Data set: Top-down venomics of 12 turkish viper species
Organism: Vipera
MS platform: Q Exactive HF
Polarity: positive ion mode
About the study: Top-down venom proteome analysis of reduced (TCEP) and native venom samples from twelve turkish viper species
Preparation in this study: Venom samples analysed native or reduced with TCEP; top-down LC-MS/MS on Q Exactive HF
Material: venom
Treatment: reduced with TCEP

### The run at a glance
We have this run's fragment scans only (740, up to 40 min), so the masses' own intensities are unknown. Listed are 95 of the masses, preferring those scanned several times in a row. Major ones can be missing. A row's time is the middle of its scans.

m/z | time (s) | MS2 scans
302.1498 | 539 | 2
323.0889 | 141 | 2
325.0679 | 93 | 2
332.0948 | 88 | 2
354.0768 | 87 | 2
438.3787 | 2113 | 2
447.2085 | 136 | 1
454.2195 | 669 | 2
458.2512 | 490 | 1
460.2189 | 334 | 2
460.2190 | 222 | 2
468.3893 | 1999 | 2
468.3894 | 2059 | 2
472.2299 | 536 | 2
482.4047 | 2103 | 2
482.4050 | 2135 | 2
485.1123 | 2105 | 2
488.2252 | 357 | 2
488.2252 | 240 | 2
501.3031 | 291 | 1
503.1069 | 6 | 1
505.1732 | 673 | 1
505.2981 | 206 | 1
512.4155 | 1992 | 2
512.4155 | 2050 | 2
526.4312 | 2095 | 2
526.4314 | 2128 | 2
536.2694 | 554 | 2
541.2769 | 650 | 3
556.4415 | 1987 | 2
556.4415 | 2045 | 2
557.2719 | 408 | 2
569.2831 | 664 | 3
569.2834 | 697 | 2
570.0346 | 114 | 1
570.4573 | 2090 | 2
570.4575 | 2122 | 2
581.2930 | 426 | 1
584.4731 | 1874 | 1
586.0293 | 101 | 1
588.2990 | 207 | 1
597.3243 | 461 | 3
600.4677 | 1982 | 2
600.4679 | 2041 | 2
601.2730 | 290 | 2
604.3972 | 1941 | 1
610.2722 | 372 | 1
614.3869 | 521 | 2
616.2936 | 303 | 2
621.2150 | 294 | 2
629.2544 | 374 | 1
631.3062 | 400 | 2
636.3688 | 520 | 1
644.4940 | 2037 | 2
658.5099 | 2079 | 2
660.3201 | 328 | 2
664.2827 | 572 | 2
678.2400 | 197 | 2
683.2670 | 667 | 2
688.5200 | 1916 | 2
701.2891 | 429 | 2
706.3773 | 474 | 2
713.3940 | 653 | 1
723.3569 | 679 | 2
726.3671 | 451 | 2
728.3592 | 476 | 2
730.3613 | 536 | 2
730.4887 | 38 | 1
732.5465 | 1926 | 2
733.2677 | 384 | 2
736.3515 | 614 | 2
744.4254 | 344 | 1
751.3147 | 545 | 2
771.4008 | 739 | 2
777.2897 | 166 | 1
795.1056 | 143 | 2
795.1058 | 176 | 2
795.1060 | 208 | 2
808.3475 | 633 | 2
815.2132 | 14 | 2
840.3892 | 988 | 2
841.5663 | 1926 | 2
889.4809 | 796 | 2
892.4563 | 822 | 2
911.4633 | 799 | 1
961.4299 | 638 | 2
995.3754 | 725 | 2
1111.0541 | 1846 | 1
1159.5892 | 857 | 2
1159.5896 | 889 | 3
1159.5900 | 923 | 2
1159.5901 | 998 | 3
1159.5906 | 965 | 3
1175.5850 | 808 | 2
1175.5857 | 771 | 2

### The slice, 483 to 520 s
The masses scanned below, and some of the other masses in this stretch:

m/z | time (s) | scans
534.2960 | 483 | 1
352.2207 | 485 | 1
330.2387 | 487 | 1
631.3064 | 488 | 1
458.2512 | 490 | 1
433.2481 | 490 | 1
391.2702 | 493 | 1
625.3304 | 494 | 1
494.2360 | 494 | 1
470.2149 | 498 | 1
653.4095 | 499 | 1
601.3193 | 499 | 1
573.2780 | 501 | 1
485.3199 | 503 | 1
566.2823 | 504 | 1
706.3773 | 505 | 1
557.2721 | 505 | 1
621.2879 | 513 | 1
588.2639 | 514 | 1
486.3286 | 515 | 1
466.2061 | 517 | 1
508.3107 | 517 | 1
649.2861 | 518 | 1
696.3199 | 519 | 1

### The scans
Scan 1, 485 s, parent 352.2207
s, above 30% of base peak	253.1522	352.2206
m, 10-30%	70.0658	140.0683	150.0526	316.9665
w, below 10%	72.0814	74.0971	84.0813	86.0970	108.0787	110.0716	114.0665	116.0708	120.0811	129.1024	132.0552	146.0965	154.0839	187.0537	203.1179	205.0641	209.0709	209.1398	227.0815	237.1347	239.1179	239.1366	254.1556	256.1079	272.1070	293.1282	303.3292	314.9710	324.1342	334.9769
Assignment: [M+Na]+ of C16H31N3O4; a weak lead is Val-Val-Ile, CCC(C)C(NC(=O)C(NC(=O)C(N)C(C)C)C(C)C)C(=O)O or something close to it. Another ion of the same compound would help confirm this.
Peak formulas, by exact mass:
70.0658: C4H8N+
72.0814: C4H10N+
74.0971: C4H12N+
84.0813: C5H10N+
86.0970: C5H12N+
108.0787: C5H11NNa+
110.0716: C5H8N3+
120.0811: C8H10N+
140.0683: C5H11NNaO2+
150.0526: C6H9NNaO2+
253.1522: C11H22N2NaO3+
352.2206: C16H31N3NaO4+ (precursor)

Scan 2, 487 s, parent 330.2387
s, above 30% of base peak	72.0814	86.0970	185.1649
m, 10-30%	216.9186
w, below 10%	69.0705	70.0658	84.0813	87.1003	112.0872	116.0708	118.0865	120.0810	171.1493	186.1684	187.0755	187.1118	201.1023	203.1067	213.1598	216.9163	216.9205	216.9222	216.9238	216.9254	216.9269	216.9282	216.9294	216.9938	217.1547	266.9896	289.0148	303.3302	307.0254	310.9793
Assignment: Elutes with scan 1, and together they fit one molecule, C16H31N3O4, as [M+Na]+ there and [M+H]+ here. That would make the ion C16H32N3O4+.
Chance of each structure for C16H31N3O4 [M+H]+:
Leu-Val-Val, CC(C)CC(N)C(=O)NC(C(=O)NC(C(=O)O)C(C)C)C(C)C, p=0.11
Ile-Val-Val, CCC(C)C(N)C(=O)NC(C(=O)NC(C(=O)O)C(C)C)C(C)C, p=0.05
Val-Ile-Val, CCC(C)C(NC(=O)C(N)C(C)C)C(=O)NC(C(=O)O)C(C)C, p=0.05
Val-Leu-Val, CC(C)CC(NC(=O)C(N)C(C)C)C(=O)NC(C(=O)O)C(C)C, p=0.03
none of these, p=0.76
Peak formulas, by exact mass:
70.0658: C4H8N+
72.0814: C4H10N+
86.0970: C5H12N+
185.1649: C10H21N2O+
213.1598: C11H21N2O2+
217.1547: C10H21N2O3+

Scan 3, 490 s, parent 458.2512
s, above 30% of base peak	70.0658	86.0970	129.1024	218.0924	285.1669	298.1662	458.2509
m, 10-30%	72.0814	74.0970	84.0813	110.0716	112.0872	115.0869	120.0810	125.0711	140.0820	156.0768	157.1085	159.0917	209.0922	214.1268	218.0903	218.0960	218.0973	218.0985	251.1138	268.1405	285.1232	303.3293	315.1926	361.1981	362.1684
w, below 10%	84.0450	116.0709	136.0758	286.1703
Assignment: By mass alone: 159.0917 C10H11N2+, 157.1085 C6H13N4O+, 156.0768 C6H10N3O2+, 140.0820 C6H10N3O+, 136.0758 C8H10NO+, 125.0711 C6H9N2O+, 120.0810 C8H10N+, 116.0709 C5H10NO2+, 115.0869 C5H11N2O+, 112.0872 C5H10N3+, 110.0716 C5H8N3+, 86.0970 C5H12N+, 84.0813 C5H10N+, 84.0450 C4H6NO+, 74.0970 C4H12N+, 72.0814 C4H10N+, 70.0658 C4H8N+. Possible markers: 110.0716 (histidine immonium), 86.0970 (leucine or isoleucine immonium), 84.0813 (lysine or pipecolate immonium).

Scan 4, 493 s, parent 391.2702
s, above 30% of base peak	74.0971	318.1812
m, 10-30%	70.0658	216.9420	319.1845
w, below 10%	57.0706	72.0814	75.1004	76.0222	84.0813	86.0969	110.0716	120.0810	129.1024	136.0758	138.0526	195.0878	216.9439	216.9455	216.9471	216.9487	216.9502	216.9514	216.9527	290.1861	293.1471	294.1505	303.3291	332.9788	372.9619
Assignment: By mass alone: 86.0969 C5H12N+, 74.0971 C4H12N+, 70.0658 C4H8N+. Formula candidates: C21H35N4O3+, score 0.27.

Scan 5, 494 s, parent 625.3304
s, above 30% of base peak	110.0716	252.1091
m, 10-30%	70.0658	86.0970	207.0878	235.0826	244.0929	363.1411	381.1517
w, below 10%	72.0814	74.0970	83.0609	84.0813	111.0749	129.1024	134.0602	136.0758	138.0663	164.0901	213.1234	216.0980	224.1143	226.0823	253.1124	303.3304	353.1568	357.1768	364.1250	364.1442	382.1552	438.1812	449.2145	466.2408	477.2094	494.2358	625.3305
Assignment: By mass alone: 110.0716 C5H8N3+, 86.0970 C5H12N+, 84.0813 C5H10N+, 70.0658 C4H8N+. Possible markers: 110.0716 (histidine immonium), 70.0658 (proline immonium).

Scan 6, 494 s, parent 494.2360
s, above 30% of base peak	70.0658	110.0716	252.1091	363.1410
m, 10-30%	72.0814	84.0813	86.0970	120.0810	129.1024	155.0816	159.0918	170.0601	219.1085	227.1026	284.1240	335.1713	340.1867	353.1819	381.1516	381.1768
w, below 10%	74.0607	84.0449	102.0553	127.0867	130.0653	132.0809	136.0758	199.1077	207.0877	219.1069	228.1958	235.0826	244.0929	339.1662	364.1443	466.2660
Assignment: By mass alone: 159.0918 C10H11N2+, 155.0816 C7H11N2O2+, 120.0810 C8H10N+, 110.0716 C5H8N3+, 102.0553 C4H8NO2+, 86.0970 C5H12N+, 84.0813 C5H10N+, 84.0449 C4H6NO+, 74.0607 C3H8NO+, 72.0814 C4H10N+, 70.0658 C4H8N+. Possible markers: 110.0716 (histidine immonium), 86.0970 (leucine or isoleucine immonium), 84.0813 (lysine or pipecolate immonium).

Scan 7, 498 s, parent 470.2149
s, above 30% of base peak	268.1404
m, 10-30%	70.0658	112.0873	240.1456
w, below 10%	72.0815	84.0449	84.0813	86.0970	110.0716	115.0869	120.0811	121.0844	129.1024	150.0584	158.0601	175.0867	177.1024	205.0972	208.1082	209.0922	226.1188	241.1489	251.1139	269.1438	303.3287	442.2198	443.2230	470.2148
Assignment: By mass alone: 120.0811 C8H10N+, 112.0873 C5H10N3+, 70.0658 C4H8N+. Possible markers: 70.0658 (proline immonium).

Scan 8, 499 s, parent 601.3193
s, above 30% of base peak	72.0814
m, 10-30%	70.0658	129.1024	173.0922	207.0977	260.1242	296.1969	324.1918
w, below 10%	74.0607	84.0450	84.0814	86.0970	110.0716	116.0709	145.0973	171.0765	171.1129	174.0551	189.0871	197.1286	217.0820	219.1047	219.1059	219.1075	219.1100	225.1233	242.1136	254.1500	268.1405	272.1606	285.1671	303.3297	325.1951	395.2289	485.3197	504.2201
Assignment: By mass alone: 173.0922 C7H13N2O3+, 171.0765 C7H11N2O3+, 145.0973 C6H13N2O2+, 110.0716 C5H8N3+, 84.0814 C5H10N+, 74.0607 C3H8NO+, 72.0814 C4H10N+, 70.0658 C4H8N+.

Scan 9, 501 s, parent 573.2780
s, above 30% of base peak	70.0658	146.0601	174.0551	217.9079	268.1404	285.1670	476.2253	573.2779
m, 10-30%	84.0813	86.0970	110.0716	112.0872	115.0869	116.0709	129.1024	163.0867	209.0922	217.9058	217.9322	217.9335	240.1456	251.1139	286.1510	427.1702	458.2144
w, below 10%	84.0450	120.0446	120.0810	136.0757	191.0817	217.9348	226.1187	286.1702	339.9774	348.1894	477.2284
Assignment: By mass alone: 163.0867 C9H11N2O+, 146.0601 C9H8NO+, 136.0757 C8H10NO+, 120.0810 C8H10N+, 116.0709 C5H10NO2+, 115.0869 C5H11N2O+, 112.0872 C5H10N3+, 110.0716 C5H8N3+, 86.0970 C5H12N+, 84.0813 C5H10N+, 84.0450 C4H6NO+, 70.0658 C4H8N+. Possible markers: 84.0813 (lysine or pipecolate immonium), 70.0658 (proline immonium).

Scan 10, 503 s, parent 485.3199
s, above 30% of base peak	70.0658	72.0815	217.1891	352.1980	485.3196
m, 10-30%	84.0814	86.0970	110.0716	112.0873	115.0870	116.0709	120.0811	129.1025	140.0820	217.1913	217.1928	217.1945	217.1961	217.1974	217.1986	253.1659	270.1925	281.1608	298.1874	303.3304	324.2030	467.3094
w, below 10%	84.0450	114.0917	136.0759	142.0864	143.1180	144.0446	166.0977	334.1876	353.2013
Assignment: By mass alone: 166.0977 C8H12N3O+, 144.0446 C9H6NO+, 143.1180 C7H15N2O+, 142.0864 C7H12NO2+, 140.0820 C6H10N3O+, 136.0759 C8H10NO+, 120.0811 C8H10N+, 116.0709 C5H10NO2+, 115.0870 C5H11N2O+, 114.0917 C6H12NO+, 112.0873 C5H10N3+, 110.0716 C5H8N3+, 86.0970 C5H12N+, 84.0814 C5H10N+, 84.0450 C4H6NO+, 72.0815 C4H10N+, 70.0658 C4H8N+. Possible markers: 120.0811 (phenylalanine immonium), 110.0716 (histidine immonium), 86.0970 (leucine or isoleucine immonium).

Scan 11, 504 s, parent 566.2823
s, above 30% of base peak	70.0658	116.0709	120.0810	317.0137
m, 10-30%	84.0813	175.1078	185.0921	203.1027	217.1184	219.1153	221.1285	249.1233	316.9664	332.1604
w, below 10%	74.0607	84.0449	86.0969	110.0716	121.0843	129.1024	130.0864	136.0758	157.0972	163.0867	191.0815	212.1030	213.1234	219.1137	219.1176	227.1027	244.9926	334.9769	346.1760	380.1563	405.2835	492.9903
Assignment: By mass alone: 163.0867 C9H11N2O+, 130.0864 C6H12NO2+, 120.0810 C8H10N+, 116.0709 C5H10NO2+, 110.0716 C5H8N3+, 86.0969 C5H12N+, 84.0813 C5H10N+, 84.0449 C4H6NO+, 74.0607 C3H8NO+, 70.0658 C4H8N+. Possible markers: 120.0810 (phenylalanine immonium), 70.0658 (proline immonium).

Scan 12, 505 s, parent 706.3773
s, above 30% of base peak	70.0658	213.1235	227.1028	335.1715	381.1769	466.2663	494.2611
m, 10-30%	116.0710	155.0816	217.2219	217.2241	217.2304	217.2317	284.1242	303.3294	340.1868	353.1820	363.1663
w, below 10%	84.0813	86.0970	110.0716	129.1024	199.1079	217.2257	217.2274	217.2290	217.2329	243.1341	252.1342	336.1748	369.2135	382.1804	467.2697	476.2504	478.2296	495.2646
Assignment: Likely formula C33H51N7O10 ([M+H]+, ion C33H52N7O10+). Class: Polypeptides.
Peak formulas, by exact mass:
70.0658: C4H8N+
84.0813: C5H10N+
86.0970: C5H12N+
110.0716: C5H8N3+
116.0710: C5H10NO2+
155.0816: C7H11N2O2+
199.1079: C9H15N2O3+
213.1235: C10H17N2O3+
217.2274: C12H29N2O+
217.2290: C12H29N2O+
227.1028: C10H15N2O4+
243.1341: C11H19N2O4+
252.1342: C12H18N3O3+
284.1242: C12H18N3O5+
340.1868: C16H26N3O5+
478.2296: C22H32N5O7+
494.2611: C23H36N5O7+

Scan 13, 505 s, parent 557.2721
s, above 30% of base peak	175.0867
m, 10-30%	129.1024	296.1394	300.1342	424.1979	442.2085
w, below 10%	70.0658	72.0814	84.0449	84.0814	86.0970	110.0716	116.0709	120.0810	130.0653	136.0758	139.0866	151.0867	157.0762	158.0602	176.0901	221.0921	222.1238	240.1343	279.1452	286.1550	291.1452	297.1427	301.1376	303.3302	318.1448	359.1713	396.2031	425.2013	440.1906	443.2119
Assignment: By mass alone: 86.0970 C5H12N+, 84.0814 C5H10N+, 70.0658 C4H8N+.

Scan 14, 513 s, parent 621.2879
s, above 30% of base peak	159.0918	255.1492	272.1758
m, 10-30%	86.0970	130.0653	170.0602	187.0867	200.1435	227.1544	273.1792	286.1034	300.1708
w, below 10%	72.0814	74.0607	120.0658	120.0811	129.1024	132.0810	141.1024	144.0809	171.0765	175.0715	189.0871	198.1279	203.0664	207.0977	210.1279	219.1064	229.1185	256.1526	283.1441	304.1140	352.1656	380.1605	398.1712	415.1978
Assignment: Likely formula C28H40N6O10 ([M+H]+, ion C28H41N6O10+). Class: Polypeptides.
Peak formulas, by exact mass:
86.0970: C5H12N+
120.0658: C4H10NO3+
130.0653: C9H8N+
132.0810: C9H10N+
141.1024: C7H13N2O+
144.0809: C10H10N+
159.0918: C10H11N2+
170.0602: C11H8NO+
171.0765: C7H11N2O3+
175.0715: C6H11N2O4+
187.0867: C11H11N2O+
189.0871: C7H13N2O4+
200.1435: C14H18N+
203.0664: C7H11N2O5+
207.0977: C7H15N2O5+
227.1544: C15H19N2+
255.1492: C16H19N2O+
272.1758: C16H22N3O+
283.1441: C17H19N2O2+
286.1034: C11H16N3O6+
300.1708: C17H22N3O2+

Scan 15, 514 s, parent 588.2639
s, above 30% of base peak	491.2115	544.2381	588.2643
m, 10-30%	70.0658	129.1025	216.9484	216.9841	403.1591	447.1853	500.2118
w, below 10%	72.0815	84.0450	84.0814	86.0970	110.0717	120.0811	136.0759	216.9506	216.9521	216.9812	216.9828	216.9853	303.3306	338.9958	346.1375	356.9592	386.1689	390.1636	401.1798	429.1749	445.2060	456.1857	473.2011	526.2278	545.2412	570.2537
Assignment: Ion formula probably C26H39N5NaO9+.
Peak formulas, by exact mass:
70.0658: C4H8N+
72.0815: C4H10N+
84.0450: C4H6NO+
84.0814: C5H10N+
86.0970: C5H12N+
110.0717: C5H8N3+
120.0811: C8H10N+
136.0759: C8H10NO+
216.9841: C4HN4O7+
403.1591: C17H24N4NaO6+
429.1749: C19H26N4NaO6+
445.2060: C20H30N4NaO6+
447.1853: C19H28N4NaO7+
456.1857: C20H27N5NaO6+
473.2011: C21H30N4NaO7+
491.2115: C21H32N4NaO8+
500.2118: C22H31N5NaO7+
526.2278: C24H33N5NaO7+
544.2381: C24H35N5NaO8+
570.2537: C26H37N5NaO8+
588.2643: C26H39N5NaO9+ (precursor)

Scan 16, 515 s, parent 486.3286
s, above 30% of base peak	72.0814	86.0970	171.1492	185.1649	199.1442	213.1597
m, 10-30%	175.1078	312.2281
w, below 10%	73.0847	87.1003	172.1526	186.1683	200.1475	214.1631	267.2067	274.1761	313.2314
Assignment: Ion formula probably C23H44N5O6+.
Chance of each structure for C23H43N5O6 [M+H]+:
CCC(C)C(N)C(=O)NC(C(=O)NC(C)C(=O)NC(C)C(=O)NC(C(=O)O)C(C)CC)C(C)C (in silico), p=0.10
CCC(C)C(NC(=O)C(C)NC(=O)C(NC(=O)C(N)C(C)C)C(C)CC)C(=O)NC(C)C(=O)O, p=0.04
none of these, p=0.86
Peak formulas, by exact mass:
72.0814: C4H10N+
86.0970: C5H12N+
171.1492: C9H19N2O+
175.1078: C7H15N2O3+
185.1649: C10H21N2O+
199.1442: C10H19N2O2+
213.1597: C11H21N2O2+
274.1761: C12H24N3O4+

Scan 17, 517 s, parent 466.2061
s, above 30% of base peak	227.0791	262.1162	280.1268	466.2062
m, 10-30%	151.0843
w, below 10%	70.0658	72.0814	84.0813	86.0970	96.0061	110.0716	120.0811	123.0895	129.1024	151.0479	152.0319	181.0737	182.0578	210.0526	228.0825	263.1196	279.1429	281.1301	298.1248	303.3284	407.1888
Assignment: Likely NCCCCC(NC(=O)C1CCC(=O)N1)C(=O)NC(Cc1c[nH]c2ccccc12)C(=O)O or a close isomer (C22H29N5O5, [M+Na]+). Class: Carboxylic acids and derivatives.
Peak formulas, by exact mass:
70.0658: C4H8N+
151.0479: C5H8N2NaO2+
151.0843: C6H12N2NaO+
181.0737: C10H10N2Na+
210.0526: C11H9NNaO2+
227.0791: C11H12N2NaO2+
280.1268: C11H19N3NaO4+
466.2062: C22H29N5NaO5+ (precursor)

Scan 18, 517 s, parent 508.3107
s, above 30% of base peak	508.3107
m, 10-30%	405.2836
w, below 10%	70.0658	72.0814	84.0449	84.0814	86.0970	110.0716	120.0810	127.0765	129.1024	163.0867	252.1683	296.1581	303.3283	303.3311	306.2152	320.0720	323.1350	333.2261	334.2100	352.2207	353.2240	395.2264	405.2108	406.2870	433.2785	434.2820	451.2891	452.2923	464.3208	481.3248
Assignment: By mass alone: 86.0970 C5H12N+, 84.0814 C5H10N+, 72.0814 C4H10N+, 70.0658 C4H8N+. Possible markers: 70.0658 (proline immonium).

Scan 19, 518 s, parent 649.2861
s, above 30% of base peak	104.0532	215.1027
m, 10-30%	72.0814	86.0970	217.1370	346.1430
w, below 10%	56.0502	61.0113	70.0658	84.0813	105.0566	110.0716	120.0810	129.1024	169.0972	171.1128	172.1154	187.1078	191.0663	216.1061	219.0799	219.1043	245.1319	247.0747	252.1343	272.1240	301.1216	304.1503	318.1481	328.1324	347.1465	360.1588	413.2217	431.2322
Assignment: By mass alone: 171.1128 C8H15N2O2+, 86.0970 C5H12N+, 72.0814 C4H10N+. Possible markers: 86.0970 (leucine or isoleucine immonium).

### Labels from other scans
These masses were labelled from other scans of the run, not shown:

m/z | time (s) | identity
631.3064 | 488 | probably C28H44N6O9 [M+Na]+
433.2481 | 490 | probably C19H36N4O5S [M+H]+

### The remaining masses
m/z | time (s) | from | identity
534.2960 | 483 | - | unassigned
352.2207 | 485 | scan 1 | tentatively Val-Val-Ile or an isomer, C16H31N3O4 [M+Na]+
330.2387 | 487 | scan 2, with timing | probably [M+H]+ of the molecule that gives 352.2207 (tentatively Val-Val-Ile or an isomer)
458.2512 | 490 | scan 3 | unassigned
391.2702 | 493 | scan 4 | unassigned
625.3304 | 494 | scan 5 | unassigned
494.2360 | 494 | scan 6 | unassigned
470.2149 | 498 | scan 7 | unassigned
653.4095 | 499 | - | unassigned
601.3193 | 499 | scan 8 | unassigned
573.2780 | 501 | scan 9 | unassigned
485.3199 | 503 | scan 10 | unassigned
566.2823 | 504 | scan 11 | unassigned
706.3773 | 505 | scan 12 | probably C33H51N7O10 [M+H]+
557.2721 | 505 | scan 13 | unassigned
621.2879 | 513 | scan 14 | probably C28H40N6O10 [M+H]+
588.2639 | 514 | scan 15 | tentatively C26H39N5NaO9+
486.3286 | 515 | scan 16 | tentatively C23H44N5O6+
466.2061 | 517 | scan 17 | likely NCCCCC(NC(=O)C1CCC(=O)N1)C(=O)NC(Cc1c[nH]c2ccccc12)C(=O)O or an isomer, C22H29N5O5 [M+Na]+
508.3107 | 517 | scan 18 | unassigned
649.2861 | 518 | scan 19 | unassigned
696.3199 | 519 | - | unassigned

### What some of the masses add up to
- At 485 s, 2 masses probably come from one molecule, tentatively Val-Val-Ile or an isomer (C16H31N3O4): 352.2207 [M+Na]+ and 330.2387 [M+H]+.